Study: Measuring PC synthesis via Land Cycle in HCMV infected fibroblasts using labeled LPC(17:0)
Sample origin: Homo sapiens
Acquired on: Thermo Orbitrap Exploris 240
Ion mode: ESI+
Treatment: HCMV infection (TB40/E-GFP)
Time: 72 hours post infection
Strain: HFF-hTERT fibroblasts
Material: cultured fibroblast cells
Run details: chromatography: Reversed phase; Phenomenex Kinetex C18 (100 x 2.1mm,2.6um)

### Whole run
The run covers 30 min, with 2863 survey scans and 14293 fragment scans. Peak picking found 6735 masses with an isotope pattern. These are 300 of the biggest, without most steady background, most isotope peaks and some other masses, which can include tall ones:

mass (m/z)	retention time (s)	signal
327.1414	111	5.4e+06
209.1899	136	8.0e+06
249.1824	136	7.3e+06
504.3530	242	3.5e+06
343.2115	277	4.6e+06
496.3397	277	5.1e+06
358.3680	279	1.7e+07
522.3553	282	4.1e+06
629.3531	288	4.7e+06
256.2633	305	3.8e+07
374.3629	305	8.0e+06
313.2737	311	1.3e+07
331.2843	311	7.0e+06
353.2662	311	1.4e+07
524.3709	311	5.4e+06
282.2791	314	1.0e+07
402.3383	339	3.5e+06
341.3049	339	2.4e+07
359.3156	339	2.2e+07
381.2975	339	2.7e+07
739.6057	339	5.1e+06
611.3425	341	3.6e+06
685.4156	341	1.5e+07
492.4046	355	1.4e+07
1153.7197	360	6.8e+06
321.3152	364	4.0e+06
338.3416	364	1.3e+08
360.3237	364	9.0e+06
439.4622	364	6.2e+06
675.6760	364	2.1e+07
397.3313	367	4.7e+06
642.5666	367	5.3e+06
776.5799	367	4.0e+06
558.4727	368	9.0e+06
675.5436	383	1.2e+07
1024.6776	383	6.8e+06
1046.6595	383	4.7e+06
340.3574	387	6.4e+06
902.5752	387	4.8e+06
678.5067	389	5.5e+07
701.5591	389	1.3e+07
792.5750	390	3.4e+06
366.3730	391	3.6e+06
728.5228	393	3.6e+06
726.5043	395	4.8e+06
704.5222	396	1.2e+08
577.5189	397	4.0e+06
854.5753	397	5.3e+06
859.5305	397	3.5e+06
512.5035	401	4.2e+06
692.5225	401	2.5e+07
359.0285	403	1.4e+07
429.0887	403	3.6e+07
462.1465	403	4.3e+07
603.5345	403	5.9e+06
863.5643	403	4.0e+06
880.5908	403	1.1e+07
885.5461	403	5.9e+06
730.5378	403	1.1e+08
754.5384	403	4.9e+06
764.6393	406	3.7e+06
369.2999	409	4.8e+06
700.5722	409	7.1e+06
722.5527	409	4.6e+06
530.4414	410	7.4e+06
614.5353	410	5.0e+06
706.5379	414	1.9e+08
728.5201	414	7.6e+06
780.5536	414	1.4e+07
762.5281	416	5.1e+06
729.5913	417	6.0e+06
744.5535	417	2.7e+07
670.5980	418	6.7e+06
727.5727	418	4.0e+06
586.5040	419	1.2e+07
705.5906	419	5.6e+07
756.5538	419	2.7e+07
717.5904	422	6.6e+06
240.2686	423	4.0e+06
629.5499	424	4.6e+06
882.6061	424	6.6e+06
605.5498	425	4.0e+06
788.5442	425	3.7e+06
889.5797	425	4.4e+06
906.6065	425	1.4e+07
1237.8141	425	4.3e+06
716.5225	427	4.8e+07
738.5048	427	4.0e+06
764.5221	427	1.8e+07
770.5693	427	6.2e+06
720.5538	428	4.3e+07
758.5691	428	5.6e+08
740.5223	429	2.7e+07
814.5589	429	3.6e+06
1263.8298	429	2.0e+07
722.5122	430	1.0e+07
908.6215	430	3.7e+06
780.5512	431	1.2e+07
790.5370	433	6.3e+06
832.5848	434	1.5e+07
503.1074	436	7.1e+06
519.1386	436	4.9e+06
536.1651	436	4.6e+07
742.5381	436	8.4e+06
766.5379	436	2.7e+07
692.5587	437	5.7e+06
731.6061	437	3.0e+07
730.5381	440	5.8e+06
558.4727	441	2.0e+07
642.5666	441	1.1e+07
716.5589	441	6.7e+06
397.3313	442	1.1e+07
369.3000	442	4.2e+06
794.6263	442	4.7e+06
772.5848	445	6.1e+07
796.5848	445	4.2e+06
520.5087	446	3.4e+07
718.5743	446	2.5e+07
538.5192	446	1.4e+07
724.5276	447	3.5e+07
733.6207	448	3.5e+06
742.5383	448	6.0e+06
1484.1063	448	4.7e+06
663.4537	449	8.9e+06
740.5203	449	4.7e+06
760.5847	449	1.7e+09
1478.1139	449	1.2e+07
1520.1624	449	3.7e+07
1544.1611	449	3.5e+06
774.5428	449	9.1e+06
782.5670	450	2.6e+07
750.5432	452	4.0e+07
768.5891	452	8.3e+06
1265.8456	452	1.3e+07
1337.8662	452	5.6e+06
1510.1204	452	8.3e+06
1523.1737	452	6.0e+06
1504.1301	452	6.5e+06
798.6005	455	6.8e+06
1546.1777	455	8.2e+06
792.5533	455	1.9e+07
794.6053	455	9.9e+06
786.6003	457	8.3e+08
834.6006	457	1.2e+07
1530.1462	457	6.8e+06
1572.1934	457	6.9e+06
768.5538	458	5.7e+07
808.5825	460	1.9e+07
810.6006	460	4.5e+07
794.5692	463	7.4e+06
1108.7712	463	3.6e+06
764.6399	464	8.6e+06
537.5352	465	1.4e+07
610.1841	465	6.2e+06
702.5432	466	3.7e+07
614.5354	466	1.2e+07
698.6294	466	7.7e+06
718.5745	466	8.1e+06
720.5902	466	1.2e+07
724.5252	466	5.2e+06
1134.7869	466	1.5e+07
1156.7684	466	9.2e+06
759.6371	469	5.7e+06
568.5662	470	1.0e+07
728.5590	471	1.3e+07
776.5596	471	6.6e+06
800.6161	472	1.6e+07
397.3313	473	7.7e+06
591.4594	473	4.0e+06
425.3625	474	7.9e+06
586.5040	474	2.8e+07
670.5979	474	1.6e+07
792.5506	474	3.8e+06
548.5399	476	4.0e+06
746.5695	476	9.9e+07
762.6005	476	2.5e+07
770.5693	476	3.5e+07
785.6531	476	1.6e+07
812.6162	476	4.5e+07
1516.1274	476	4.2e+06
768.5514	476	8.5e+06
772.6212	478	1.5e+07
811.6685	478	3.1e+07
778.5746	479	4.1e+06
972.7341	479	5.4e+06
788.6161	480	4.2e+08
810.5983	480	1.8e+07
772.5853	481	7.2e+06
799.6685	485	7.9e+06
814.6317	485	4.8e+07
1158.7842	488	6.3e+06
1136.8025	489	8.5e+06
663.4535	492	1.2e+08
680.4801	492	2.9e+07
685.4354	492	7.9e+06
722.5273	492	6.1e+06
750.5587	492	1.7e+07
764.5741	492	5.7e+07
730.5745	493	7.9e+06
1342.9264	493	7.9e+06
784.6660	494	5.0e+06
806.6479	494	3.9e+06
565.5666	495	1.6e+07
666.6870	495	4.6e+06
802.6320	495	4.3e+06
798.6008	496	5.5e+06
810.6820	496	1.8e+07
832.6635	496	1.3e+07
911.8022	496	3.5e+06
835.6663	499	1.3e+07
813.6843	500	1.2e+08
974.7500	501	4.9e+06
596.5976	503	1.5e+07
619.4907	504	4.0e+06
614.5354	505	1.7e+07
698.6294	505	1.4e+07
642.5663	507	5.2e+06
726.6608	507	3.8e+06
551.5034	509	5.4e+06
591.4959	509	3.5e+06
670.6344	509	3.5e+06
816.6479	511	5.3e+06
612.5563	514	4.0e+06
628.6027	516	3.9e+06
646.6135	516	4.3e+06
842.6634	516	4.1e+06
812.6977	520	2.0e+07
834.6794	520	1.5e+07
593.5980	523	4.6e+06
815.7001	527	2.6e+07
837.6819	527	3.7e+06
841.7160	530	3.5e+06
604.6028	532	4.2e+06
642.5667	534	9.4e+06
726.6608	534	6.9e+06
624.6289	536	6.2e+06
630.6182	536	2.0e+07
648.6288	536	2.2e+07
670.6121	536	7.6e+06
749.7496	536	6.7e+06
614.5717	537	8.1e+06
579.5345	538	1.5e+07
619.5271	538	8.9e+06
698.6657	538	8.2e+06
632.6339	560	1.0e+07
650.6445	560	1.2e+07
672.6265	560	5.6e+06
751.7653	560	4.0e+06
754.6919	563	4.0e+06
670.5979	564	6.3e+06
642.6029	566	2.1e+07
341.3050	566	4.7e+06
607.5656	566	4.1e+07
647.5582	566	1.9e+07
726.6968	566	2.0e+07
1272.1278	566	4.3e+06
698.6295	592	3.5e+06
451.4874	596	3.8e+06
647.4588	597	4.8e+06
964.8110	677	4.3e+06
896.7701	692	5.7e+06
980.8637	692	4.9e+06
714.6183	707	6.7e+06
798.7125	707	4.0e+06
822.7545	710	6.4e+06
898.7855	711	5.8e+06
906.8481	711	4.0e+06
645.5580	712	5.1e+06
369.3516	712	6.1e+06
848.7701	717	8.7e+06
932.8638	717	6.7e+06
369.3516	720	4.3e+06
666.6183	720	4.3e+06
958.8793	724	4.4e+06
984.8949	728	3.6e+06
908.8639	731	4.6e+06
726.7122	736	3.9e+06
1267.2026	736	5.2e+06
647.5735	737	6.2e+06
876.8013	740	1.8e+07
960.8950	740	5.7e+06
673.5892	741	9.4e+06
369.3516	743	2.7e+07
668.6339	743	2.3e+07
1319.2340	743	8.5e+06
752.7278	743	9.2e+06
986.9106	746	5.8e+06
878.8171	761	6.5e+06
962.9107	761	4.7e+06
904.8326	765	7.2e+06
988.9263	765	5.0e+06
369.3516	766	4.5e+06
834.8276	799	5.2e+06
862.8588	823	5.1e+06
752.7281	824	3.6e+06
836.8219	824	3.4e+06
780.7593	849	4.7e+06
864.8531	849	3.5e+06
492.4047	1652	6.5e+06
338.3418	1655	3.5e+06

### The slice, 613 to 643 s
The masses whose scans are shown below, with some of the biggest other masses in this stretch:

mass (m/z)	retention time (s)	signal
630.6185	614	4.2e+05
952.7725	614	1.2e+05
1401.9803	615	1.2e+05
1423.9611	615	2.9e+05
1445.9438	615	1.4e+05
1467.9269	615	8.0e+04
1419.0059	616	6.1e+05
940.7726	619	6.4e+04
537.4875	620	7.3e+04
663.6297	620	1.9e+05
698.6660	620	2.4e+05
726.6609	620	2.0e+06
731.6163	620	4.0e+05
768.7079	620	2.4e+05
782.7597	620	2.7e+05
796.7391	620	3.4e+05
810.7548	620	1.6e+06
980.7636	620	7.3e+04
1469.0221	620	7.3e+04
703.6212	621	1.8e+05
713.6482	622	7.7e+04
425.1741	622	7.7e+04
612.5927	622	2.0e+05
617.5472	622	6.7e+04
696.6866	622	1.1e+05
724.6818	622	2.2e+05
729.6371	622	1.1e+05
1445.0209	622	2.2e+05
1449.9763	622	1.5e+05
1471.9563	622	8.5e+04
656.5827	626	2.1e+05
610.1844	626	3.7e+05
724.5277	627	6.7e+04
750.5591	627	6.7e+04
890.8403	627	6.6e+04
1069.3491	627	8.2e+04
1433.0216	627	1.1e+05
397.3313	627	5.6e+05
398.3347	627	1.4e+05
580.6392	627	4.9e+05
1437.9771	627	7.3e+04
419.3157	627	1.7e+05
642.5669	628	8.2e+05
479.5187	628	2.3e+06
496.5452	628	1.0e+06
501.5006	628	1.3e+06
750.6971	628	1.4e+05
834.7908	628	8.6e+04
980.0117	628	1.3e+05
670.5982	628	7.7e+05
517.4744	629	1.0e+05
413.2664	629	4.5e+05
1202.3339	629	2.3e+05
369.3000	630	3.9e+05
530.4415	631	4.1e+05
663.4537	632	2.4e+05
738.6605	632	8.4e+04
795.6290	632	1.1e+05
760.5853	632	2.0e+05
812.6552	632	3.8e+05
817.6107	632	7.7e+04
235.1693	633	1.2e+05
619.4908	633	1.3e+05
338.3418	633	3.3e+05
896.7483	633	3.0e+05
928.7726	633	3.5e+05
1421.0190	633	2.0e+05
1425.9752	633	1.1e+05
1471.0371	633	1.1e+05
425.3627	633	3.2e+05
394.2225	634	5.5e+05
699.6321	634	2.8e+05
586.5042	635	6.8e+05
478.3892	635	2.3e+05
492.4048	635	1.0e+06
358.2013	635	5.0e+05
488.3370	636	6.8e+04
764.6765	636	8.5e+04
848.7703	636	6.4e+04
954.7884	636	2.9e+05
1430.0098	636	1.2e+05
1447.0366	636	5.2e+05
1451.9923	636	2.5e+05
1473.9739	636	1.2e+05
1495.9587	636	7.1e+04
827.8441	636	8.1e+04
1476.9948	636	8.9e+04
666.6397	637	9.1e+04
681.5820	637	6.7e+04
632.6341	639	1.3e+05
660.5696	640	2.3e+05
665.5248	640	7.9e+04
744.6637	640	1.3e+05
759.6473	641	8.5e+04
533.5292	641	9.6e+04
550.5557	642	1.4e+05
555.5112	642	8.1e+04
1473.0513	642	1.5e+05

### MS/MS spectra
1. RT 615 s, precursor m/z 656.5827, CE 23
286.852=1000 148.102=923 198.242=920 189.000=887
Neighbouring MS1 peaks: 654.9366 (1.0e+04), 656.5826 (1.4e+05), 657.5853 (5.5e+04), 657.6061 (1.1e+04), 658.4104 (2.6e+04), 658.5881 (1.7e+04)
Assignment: Ion formula probably C39H78NO6+. This scan alone may not settle the call. Much of the strong signal is not assigned to this ion.

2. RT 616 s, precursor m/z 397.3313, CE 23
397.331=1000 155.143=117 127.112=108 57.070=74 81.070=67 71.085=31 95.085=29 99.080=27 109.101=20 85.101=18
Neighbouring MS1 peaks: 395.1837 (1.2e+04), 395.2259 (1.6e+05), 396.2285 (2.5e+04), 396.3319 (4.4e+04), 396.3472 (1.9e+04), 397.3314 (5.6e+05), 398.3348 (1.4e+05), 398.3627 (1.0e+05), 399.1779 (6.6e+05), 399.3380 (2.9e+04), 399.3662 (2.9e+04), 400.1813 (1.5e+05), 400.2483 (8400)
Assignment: Ion formula C24H45O4+; adduct and structure open. May be an in-source fragment.
Peak formulas, by exact mass:
  57.070 C4H9+
  71.085 C5H11+
  81.070 C6H9+
  85.101 C6H13+
  95.085 C7H11+
  99.080 C6H11O+
  109.101 C8H13+
  127.112 C8H15O+
  155.143 C10H19O+
  397.331 C24H45O4+ (precursor)

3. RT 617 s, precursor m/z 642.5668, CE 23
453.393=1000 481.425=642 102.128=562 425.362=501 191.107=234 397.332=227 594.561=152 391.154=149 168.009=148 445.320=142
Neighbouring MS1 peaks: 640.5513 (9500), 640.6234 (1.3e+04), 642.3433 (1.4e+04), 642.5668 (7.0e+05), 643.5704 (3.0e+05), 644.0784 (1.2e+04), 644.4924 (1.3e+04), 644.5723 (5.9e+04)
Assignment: Ion formula C38H76NO6+; adduct and structure open.
Peak formulas, by exact mass:
  191.107 C12H15O2+
  397.332 C24H45O4+
  425.362 C26H49O4+
  453.393 C28H53O4+
  481.425 C30H57O4+

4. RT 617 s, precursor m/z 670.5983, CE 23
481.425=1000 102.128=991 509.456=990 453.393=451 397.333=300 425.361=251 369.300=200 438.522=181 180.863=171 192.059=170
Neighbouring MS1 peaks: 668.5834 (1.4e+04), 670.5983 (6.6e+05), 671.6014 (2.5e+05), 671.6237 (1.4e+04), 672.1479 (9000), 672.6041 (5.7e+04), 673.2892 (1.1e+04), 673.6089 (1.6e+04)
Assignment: Ion formula C40H80NO6+; adduct and structure open.
Peak formulas, by exact mass:
  369.300 C22H41O4+
  453.393 C28H53O4+
  481.425 C30H57O4+
  509.456 C32H61O4+

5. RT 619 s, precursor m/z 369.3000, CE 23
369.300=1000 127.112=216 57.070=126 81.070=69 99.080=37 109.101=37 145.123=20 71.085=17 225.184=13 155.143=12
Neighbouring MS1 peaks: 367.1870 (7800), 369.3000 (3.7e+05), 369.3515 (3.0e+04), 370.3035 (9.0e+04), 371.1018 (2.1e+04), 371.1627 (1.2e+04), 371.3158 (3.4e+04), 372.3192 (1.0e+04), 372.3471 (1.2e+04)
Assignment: Ion formula C22H41O4+; adduct and structure open. May be an in-source fragment.
Peak formulas, by exact mass:
  57.070 C4H9+
  71.085 C5H11+
  81.070 C6H9+
  99.080 C6H11O+
  109.101 C8H13+
  127.112 C8H15O+
  145.123 C8H17O2+
  155.143 C10H19O+
  225.184 C14H25O2+
  369.300 C22H41O4+ (precursor)

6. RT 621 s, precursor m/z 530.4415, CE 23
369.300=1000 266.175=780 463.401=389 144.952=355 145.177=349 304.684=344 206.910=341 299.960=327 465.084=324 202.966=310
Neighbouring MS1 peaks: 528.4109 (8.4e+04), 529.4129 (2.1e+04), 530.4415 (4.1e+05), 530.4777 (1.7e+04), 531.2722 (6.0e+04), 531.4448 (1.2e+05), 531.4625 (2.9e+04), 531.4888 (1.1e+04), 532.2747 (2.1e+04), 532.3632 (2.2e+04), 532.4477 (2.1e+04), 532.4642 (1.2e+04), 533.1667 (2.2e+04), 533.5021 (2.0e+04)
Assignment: Ion formula probably C30H60NO6+. Much of the strong signal is not assigned to this ion.

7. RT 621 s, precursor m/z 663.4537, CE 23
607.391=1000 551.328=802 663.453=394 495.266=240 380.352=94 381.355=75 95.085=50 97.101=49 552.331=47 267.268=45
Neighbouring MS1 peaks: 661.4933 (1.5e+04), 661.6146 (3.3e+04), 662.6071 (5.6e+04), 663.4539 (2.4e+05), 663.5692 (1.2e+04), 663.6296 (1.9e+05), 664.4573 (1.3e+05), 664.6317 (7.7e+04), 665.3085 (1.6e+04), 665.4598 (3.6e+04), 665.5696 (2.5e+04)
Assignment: [M+H]+ of C42H63O4P, probably Tris(2,4-di-tert-butylphenyl)phosphate, CC(C)(C)c1ccc(OP(=O)(Oc2ccc(C(C)(C)C)cc2C(C)(C)C)Oc2ccc(C(C)(C)C)cc2C(C)(C)C)c(C(C)(C)C)c1. Likely class: Organic phosphoric acids and derivatives.
Peak formulas, by exact mass:
  95.085 C7H11+
  97.101 C7H13+
  267.268 C18H35O+
  495.266 C30H40O4P+
  551.328 C34H48O4P+
  607.391 C38H56O4P+ loss of C4H8
  663.453 C42H64O4P+ (precursor)
Chance of each structure for C42H63O4P [M+H]+:
  0.77 Tris(2,4-di-tert-butylphenyl)phosphate, CC(C)(C)c1ccc(OP(=O)(Oc2ccc(C(C)(C)C)cc2C(C)(C)C)Oc2ccc(C(C)(C)C)cc2C(C)(C)C)c(C(C)(C)C)c1
  0.23 not listed

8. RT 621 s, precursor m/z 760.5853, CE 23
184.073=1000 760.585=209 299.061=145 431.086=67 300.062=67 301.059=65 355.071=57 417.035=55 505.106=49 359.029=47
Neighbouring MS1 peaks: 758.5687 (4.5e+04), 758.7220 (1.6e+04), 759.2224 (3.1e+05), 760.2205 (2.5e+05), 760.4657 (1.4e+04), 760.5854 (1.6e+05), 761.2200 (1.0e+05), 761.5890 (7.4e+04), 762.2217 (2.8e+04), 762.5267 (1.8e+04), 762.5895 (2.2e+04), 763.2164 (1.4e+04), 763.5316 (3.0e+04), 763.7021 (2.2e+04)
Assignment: C42H83NO8P+; most likely C42H82NO8P as [M+H]+. No structure assigned. Likely class: Glycerophospholipids.
Peak formulas, by exact mass:
  184.073 C5H15NO4P+
  760.585 C42H83NO8P+ (precursor)

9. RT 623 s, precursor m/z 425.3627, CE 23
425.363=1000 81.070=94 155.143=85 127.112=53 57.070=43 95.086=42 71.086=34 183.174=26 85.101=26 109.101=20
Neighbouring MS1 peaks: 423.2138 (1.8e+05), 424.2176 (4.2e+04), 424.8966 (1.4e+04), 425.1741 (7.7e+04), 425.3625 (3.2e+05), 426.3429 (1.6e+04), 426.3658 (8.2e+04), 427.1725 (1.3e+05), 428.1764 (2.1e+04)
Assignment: Ion formula C26H49O4+; adduct and structure open. May be an in-source fragment.
Peak formulas, by exact mass:
  57.070 C4H9+
  71.086 C5H11+
  81.070 C6H9+
  85.101 C6H13+
  95.086 C7H11+
  109.101 C8H13+
  127.112 C8H15O+
  155.143 C10H19O+
  183.174 C12H23O+
  425.363 C26H49O4+ (precursor)

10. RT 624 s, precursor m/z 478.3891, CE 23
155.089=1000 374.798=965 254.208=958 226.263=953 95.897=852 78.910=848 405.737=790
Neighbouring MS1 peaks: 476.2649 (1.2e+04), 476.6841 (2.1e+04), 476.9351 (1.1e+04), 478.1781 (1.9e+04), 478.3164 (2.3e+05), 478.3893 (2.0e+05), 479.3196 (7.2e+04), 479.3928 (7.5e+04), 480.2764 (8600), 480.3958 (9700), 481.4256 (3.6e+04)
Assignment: Ion formula probably C29H52NO4+. This scan alone may not settle the call. Much of the strong signal is not assigned to this ion. The spectrum may be mixed.

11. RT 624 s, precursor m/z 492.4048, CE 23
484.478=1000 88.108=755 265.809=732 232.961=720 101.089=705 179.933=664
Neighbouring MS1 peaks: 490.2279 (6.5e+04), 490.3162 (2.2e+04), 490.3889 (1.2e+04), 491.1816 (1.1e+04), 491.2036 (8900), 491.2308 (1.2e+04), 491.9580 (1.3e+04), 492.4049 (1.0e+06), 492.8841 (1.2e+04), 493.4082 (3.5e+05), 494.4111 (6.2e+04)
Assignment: Ion formula probably C30H54NO4+. This scan alone may not settle the call. Much of the strong signal is not assigned to this ion.

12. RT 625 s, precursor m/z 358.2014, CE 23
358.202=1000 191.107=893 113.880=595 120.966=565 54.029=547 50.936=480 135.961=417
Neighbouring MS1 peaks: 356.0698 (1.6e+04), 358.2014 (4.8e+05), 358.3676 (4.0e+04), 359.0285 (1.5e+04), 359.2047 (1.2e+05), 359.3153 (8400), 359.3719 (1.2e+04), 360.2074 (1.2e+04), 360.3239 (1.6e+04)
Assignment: Ion formula probably C21H28NO4+.

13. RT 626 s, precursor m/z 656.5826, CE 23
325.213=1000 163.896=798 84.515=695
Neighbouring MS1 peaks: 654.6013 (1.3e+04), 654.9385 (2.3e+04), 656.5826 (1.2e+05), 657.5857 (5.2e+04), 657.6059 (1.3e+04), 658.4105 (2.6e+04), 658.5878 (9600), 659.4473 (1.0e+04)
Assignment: Ion formula probably C39H78NO6+. This scan alone may not settle the call. Much of the strong signal is not assigned to this ion.

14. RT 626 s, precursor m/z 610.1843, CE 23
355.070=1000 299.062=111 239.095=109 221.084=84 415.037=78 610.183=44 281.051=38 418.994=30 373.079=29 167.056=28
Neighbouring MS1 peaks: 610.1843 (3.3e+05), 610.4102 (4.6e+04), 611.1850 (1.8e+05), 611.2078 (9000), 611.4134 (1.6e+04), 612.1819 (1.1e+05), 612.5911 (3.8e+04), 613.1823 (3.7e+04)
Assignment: Likely siloxane background ion.

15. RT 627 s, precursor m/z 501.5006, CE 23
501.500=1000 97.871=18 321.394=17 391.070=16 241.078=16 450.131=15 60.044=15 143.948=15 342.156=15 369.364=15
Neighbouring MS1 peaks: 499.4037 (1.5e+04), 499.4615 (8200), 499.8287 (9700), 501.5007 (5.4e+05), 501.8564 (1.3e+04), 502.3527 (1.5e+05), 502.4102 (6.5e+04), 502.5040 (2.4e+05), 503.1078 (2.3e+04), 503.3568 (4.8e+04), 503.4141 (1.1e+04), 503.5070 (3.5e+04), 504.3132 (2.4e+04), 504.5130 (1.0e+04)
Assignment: Ion formula C33H66NaO+; adduct and structure open. Another ion of the same compound would help confirm this.

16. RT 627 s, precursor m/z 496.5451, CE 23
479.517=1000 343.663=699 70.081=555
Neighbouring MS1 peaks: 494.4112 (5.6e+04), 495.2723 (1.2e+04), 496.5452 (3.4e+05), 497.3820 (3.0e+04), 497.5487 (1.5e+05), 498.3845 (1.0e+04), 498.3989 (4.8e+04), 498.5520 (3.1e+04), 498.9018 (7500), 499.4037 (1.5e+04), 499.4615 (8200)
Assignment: Appears at about the same time as scan 15, and the two masses fit one molecule, C33H66O, as [M+Na]+ there and [M+NH4]+ here. So this ion is probably C33H70NO+.

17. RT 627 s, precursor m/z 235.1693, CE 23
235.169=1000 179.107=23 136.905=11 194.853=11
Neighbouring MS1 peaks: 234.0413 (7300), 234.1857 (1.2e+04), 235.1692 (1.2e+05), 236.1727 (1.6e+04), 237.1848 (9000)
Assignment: Ion formula probably C15H23O2+.
Peak formulas, by exact mass:
  179.107 C11H15O2+ loss of C4H8
  235.169 C15H23O2+ (precursor)

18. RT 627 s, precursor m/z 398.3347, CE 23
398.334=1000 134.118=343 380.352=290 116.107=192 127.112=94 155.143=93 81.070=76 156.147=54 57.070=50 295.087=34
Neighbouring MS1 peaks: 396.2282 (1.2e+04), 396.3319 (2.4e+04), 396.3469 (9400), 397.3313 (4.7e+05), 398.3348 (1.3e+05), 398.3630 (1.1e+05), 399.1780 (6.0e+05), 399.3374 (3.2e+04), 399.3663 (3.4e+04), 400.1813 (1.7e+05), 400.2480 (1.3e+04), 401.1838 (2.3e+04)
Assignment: Ion formula C24H45O4+; adduct and structure open. The selected precursor is its M+1 isotope peak.

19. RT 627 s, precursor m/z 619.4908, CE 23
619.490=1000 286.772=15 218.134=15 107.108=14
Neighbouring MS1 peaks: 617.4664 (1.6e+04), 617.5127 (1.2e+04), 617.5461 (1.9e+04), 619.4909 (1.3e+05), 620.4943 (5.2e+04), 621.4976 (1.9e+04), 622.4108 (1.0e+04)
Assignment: Ion formula C36H68NaO6+; adduct and structure open. Another ion of the same compound would help confirm this.

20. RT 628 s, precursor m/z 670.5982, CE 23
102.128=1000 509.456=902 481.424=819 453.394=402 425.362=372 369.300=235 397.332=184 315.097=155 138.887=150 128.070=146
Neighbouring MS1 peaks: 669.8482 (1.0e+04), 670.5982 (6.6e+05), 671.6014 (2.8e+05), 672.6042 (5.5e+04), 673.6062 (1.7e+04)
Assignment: Ion formula C40H80NO6+; adduct and structure open.
Peak formulas, by exact mass:
  369.300 C22H41O4+
  425.362 C26H49O4+
  453.394 C28H53O4+
  481.424 C30H57O4+
  509.456 C32H61O4+

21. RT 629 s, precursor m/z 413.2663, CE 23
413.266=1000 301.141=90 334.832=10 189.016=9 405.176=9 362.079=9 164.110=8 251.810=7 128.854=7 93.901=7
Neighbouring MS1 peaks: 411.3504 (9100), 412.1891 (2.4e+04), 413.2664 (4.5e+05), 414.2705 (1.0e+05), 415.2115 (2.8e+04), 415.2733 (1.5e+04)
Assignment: Tentatively Dioctyl Phthalate, CCCCCCCCOC(=O)c1ccccc1C(=O)OCCCCCCCC or a related isomer (C24H38O4, [M+Na]+).
Peak formulas, by exact mass:
  189.016 C8H6NaO4+
  301.141 C16H22NaO4+
  413.266 C24H38NaO4+ (precursor)

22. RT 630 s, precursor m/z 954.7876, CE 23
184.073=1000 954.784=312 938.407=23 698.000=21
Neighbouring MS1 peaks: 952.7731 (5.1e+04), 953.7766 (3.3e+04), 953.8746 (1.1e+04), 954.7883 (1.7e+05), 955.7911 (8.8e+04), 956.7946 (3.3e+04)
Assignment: C56H109NO8P+; most likely C56H108NO8P as [M+H]+. No structure assigned. Likely class: Glycerophospholipids.
Peak formulas, by exact mass:
  184.073 C5H15NO4P+
  954.784 C56H109NO8P+ (precursor)

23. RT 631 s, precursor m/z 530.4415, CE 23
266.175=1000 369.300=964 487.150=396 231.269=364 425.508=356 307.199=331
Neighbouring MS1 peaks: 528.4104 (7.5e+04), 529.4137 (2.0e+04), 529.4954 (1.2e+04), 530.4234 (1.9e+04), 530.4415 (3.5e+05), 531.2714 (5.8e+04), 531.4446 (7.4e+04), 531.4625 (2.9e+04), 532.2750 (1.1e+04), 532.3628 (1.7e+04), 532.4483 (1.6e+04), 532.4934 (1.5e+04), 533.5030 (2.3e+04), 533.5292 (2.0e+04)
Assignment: Ion formula probably C30H60NO6+. This scan alone may not settle the call.
Peak formulas, by exact mass:
  266.175 C15H24NO3+
  369.300 C22H41O4+

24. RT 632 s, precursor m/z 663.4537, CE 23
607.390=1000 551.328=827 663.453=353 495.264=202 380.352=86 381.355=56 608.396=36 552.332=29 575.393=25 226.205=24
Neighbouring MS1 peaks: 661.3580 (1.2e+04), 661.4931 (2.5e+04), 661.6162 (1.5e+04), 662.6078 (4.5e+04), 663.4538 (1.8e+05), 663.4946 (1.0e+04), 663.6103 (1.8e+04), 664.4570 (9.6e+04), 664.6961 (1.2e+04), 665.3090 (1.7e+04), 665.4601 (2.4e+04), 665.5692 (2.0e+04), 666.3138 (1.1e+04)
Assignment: [M+H]+ of C42H63O4P, probably Tris(2,4-di-tert-butylphenyl)phosphate, CC(C)(C)c1ccc(OP(=O)(Oc2ccc(C(C)(C)C)cc2C(C)(C)C)Oc2ccc(C(C)(C)C)cc2C(C)(C)C)c(C(C)(C)C)c1.
Peak formulas, by exact mass:
  495.264 C30H40O4P+
  551.328 C34H48O4P+
  607.390 C38H56O4P+ loss of C4H8
  663.453 C42H64O4P+ (precursor)
Chance of each structure for C42H63O4P [M+H]+:
  0.78 Tris(2,4-di-tert-butylphenyl)phosphate, CC(C)(C)c1ccc(OP(=O)(Oc2ccc(C(C)(C)C)cc2C(C)(C)C)Oc2ccc(C(C)(C)C)cc2C(C)(C)C)c(C(C)(C)C)c1
  0.22 not listed

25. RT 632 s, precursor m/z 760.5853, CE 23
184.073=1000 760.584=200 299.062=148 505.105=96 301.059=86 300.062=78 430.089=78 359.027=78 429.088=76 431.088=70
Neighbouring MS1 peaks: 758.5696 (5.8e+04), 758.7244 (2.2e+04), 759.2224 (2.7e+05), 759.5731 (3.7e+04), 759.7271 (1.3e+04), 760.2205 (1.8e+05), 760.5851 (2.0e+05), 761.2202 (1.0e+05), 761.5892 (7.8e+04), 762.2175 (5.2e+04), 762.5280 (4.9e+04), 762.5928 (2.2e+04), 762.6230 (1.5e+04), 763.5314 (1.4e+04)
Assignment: C42H83NO8P+; most likely C42H82NO8P as [M+H]+. No structure assigned. Likely class: Glycerophospholipids.
Peak formulas, by exact mass:
  184.073 C5H15NO4P+
  760.584 C42H83NO8P+ (precursor)

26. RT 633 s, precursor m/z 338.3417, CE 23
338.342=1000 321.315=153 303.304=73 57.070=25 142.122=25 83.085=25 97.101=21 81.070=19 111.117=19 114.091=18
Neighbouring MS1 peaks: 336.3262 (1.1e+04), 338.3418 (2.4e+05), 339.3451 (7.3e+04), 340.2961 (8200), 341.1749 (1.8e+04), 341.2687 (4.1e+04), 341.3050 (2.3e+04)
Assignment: C22H44NO+; most likely C22H43NO as [M+H]+. No structure assigned.
Peak formulas, by exact mass:
  57.070 C4H9+
  81.070 C6H9+
  83.085 C6H11+
  97.101 C7H13+
  111.117 C8H15+
  114.091 C6H12NO+
  142.122 C8H16NO+
  303.304 C22H39+ loss of H2O + NH3
  321.315 C22H41O+ loss of NH3
  338.342 C22H44NO+ (precursor)

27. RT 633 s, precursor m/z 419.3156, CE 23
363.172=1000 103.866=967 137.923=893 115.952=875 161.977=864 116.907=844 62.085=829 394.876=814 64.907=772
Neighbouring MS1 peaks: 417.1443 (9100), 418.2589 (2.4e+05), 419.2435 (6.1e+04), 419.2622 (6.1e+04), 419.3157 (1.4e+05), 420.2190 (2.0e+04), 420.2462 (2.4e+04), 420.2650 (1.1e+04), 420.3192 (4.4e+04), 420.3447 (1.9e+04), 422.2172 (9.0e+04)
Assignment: Ion formula probably C26H43O4+. This scan alone may not settle the call. Much of the strong signal is not assigned to this ion.

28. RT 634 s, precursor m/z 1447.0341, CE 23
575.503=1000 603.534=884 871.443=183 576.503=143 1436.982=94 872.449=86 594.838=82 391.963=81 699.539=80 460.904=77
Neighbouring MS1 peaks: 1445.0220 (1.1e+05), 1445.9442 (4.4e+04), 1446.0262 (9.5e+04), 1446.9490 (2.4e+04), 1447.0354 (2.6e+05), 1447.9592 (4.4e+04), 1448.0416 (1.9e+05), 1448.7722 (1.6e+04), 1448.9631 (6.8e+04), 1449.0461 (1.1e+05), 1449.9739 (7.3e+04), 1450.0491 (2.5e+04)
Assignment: Ion formula C79H150NO17P2+; adduct and structure open. This scan alone may not settle the call. Much of the strong signal is not assigned to this ion.

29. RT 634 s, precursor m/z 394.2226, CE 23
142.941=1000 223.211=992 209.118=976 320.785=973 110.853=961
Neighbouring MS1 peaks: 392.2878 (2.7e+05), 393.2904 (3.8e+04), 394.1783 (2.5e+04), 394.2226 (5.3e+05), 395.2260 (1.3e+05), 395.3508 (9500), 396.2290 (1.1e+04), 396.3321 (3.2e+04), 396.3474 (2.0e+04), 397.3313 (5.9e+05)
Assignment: Ion formula probably C21H32NO6+. Another ion of the same compound would help confirm this.

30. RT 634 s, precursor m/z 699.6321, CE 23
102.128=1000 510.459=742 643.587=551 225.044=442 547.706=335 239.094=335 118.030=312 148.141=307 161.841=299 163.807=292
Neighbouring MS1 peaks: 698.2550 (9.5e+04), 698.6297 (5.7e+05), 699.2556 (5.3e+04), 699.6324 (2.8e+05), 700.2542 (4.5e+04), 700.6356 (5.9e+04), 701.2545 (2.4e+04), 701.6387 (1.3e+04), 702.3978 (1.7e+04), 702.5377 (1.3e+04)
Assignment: Ion formula C42H84NO6+; adduct and structure open. The selected precursor is its M+1 isotope peak.

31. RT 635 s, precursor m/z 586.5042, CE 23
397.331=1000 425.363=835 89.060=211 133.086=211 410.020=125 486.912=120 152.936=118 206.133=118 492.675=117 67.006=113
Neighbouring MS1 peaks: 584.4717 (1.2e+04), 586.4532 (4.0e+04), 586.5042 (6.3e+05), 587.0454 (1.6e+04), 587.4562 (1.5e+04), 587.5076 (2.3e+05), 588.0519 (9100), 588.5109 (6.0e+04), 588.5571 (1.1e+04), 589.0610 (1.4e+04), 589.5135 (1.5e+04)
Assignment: Ion formula probably C34H68NO6+.
Peak formulas, by exact mass:
  397.331 C24H45O4+
  425.363 C26H49O4+

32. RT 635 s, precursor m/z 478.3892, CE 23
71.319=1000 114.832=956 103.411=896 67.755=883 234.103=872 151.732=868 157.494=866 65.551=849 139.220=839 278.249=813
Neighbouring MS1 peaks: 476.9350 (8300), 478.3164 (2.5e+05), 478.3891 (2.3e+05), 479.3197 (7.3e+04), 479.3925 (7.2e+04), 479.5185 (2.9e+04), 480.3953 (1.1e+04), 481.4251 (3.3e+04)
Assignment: Ion formula probably C29H52NO4+. This scan alone may not settle the call. Much of the strong signal is not assigned to this ion. The spectrum may be mixed.

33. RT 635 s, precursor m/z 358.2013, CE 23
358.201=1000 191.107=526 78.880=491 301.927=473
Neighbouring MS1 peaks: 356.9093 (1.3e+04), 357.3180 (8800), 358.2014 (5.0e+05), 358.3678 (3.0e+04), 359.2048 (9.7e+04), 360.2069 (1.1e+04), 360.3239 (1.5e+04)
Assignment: Ion formula probably C21H28NO4+.

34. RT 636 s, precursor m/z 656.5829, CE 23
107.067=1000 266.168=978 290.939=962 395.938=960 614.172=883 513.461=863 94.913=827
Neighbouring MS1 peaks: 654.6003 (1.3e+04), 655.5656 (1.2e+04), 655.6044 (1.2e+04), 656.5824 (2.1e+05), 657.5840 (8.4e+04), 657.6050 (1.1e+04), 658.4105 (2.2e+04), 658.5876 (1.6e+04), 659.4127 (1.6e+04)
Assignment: Ion formula probably C39H78NO6+. This scan alone may not settle the call. Much of the strong signal is not assigned to this ion.

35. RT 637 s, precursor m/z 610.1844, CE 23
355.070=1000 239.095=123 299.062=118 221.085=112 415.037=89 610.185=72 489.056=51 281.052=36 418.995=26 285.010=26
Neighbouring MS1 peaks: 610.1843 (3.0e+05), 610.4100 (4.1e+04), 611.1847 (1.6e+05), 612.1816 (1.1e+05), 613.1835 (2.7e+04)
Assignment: Likely siloxane background ion.

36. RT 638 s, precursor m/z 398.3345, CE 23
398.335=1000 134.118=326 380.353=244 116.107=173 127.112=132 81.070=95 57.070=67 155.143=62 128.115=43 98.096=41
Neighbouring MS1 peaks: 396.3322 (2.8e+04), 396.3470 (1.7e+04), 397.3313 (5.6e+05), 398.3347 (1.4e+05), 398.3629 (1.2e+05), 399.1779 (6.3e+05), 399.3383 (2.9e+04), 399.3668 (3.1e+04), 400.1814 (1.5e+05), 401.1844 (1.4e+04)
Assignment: Ion formula C24H45O4+; adduct and structure open. The selected precursor is its M+1 isotope peak.

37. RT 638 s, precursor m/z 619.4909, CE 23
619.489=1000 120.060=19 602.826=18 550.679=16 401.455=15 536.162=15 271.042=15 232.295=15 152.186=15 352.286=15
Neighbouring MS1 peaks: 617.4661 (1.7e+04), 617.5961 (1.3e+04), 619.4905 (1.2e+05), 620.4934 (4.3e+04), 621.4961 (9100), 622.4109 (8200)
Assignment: Ion formula C36H68NaO6+; adduct and structure open. Another ion of the same compound would help confirm this.

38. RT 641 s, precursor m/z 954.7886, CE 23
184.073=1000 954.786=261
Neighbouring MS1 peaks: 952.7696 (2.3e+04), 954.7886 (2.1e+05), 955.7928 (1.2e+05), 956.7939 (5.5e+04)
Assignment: C56H109NO8P+; most likely C56H108NO8P as [M+H]+. No structure assigned.
Peak formulas, by exact mass:
  184.073 C5H15NO4P+
  954.786 C56H109NO8P+ (precursor)

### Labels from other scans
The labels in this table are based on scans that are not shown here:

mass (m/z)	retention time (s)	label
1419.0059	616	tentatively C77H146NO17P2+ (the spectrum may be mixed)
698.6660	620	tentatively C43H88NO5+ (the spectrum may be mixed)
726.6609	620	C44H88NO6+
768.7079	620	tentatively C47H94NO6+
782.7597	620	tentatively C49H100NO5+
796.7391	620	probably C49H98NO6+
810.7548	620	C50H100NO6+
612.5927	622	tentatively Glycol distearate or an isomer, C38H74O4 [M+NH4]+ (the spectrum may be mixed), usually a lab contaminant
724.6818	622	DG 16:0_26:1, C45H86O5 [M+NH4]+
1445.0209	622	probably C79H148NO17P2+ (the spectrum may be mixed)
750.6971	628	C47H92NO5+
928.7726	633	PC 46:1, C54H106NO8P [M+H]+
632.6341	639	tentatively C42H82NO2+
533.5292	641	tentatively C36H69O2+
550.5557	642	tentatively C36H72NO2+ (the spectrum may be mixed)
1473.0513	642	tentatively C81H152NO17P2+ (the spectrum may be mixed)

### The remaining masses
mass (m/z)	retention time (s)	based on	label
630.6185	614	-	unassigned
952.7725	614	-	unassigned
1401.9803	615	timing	probably [M+H]+ of the molecule that gives 1419.0059 (tentatively C77H142O17P2)
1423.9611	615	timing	probably [M+Na]+ of the molecule that gives 1419.0059 (tentatively C77H142O17P2)
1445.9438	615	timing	probably [M+2Na-H]+ of the molecule that gives 1419.0059 (tentatively C77H142O17P2)
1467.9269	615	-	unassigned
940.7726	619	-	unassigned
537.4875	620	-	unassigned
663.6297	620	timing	probably [M+H-H2O]+ of the molecule that gives 698.6660 (tentatively C43H84O5)
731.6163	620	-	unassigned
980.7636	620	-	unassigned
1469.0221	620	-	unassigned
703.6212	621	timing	probably [M+Na]+ of the molecule that gives 698.6660 (tentatively C43H84O5)
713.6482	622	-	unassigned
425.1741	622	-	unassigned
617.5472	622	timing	probably [M+Na]+ of the molecule that gives 612.5927 (tentatively Glycol distearate or an isomer), usually a lab contaminant
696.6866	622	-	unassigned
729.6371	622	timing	probably [M+Na]+ of the molecule that gives 724.6818 (DG 16:0_26:1)
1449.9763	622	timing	probably [M+Na]+ of the molecule that gives 1445.0209 (C79H144O17P2)
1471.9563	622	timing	probably [M+2Na-H]+ of the molecule that gives 1445.0209 (C79H144O17P2)
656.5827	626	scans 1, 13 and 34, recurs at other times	tentatively C39H78NO6+ (the spectrum may be mixed) (perhaps background, or a peak's tail)
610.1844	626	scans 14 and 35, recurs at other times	probably a siloxane background ion (perhaps background, or a peak's tail)
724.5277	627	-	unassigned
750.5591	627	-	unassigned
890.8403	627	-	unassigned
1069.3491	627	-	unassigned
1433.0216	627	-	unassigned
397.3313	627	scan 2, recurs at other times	C24H45O4+ (perhaps background, or a peak's tail)
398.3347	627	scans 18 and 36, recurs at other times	perhaps an isotope peak of C24H45O4+ (perhaps background, or a peak's tail)
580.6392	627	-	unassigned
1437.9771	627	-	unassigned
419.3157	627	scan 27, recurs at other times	tentatively C26H43O4+ (the spectrum may be mixed) (perhaps background, or a peak's tail)
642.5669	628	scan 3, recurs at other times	C38H76NO6+ (perhaps background, or a peak's tail)
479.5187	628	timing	probably [M+H]+ of the molecule that gives 501.5006 (C33H66O)
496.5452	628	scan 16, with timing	probably [M+NH4]+ of the molecule that gives 501.5006 (C33H66O)
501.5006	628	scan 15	probably C33H66NaO+, which with 479.5187, 496.5452, 517.4744 and 980.0117 fits [M+Na]+ of C33H66O
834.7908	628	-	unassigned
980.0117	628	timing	probably [2M+Na]+ of the molecule that gives 501.5006 (C33H66O)
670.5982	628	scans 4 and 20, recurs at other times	C40H80NO6+ (perhaps background, or a peak's tail)
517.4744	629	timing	probably [M+K]+ of the molecule that gives 501.5006 (C33H66O)
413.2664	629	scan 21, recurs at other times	tentatively Dioctyl Phthalate or an isomer, C24H38O4 [M+Na]+, usually a lab contaminant (perhaps background, or a peak's tail)
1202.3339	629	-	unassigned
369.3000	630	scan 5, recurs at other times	C22H41O4+ (perhaps background, or a peak's tail)
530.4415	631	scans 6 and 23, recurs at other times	tentatively C30H60NO6+ (the spectrum may be mixed) (perhaps background, or a peak's tail)
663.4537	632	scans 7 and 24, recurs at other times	likely Tris(2,4-di-tert-butylphenyl)phosphate, C42H63O4P [M+H]+, usually a lab contaminant (perhaps background, or a peak's tail)
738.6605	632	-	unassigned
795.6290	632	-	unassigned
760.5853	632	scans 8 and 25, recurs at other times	probably C42H82NO8P [M+H]+ (perhaps background, or a peak's tail)
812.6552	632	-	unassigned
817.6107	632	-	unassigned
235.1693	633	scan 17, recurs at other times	tentatively C15H23O2+ (perhaps background, or a peak's tail)
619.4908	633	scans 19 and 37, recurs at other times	probably C36H68NaO6+ (perhaps background, or a peak's tail)
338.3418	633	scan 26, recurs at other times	probably C22H43NO [M+H]+ (perhaps background, or a peak's tail)
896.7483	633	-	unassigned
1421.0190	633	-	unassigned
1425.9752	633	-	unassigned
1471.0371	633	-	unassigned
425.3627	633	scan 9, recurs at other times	C26H49O4+ (perhaps background, or a peak's tail)
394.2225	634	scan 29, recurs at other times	tentatively C21H32NO6+ (perhaps background, or a peak's tail)
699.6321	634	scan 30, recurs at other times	perhaps an isotope peak of C42H84NO6+ (perhaps background, or a peak's tail)
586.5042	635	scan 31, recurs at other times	tentatively C34H68NO6+ (perhaps background, or a peak's tail)
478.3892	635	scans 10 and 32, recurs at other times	tentatively C29H52NO4+ (the spectrum may be mixed) (perhaps background, or a peak's tail)
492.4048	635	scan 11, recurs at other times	tentatively C30H54NO4+ (the spectrum may be mixed) (perhaps background, or a peak's tail)
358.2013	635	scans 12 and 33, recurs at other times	tentatively C21H28NO4+ (perhaps background, or a peak's tail)
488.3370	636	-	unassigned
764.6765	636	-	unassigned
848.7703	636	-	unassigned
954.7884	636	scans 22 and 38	probably C56H108NO8P [M+H]+
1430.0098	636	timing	probably [M+H]+ of the molecule that gives 1447.0366 (C79H146O17P2)
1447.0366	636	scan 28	probably C79H150NO17P2+ (the spectrum may be mixed), which with 1430.0098, 1451.9923 and 1473.9739 fits [M+NH4]+ of C79H146O17P2
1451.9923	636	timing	probably [M+Na]+ of the molecule that gives 1447.0366 (C79H146O17P2)
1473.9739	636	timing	probably [M+2Na-H]+ of the molecule that gives 1447.0366 (C79H146O17P2)
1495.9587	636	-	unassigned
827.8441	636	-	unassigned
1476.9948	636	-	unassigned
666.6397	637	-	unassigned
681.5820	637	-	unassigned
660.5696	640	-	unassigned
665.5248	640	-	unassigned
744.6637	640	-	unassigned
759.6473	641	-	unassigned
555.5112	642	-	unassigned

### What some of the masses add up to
- At 616 s, 4 masses probably come from one molecule, C77H142O17P2: 1419.0059 [M+NH4]+, 1401.9803 [M+H]+, 1423.9611 [M+Na]+ and 1445.9438 [M+2Na-H]+.
- At 620 s, 3 masses probably come from one molecule, C43H84O5: 698.6660 [M+NH4]+, 703.6212 [M+Na]+ and 663.6297 [M+H-H2O]+.
- At 622 s, 2 masses probably come from one molecule, DG 16:0_26:1 (C45H86O5): 724.6818 [M+NH4]+ and 729.6371 [M+Na]+.
- At 622 s, 2 masses probably come from one molecule, tentatively Glycol distearate or an isomer (C38H74O4), usually a lab contaminant: 612.5927 [M+NH4]+ and 617.5472 [M+Na]+.
- At 622 s, 3 masses probably come from one molecule, C79H144O17P2: 1445.0209 [M+NH4]+, 1449.9763 [M+Na]+ and 1471.9563 [M+2Na-H]+.
- At 628 s, 5 masses probably come from one molecule, C33H66O: 501.5006 [M+Na]+, 479.5187 [M+H]+, 496.5452 [M+NH4]+, 517.4744 [M+K]+ and 980.0117 [2M+Na]+.
- At 636 s, 4 masses probably come from one molecule, C79H146O17P2: 1447.0366 [M+NH4]+, 1430.0098 [M+H]+, 1451.9923 [M+Na]+ and 1473.9739 [M+2Na-H]+.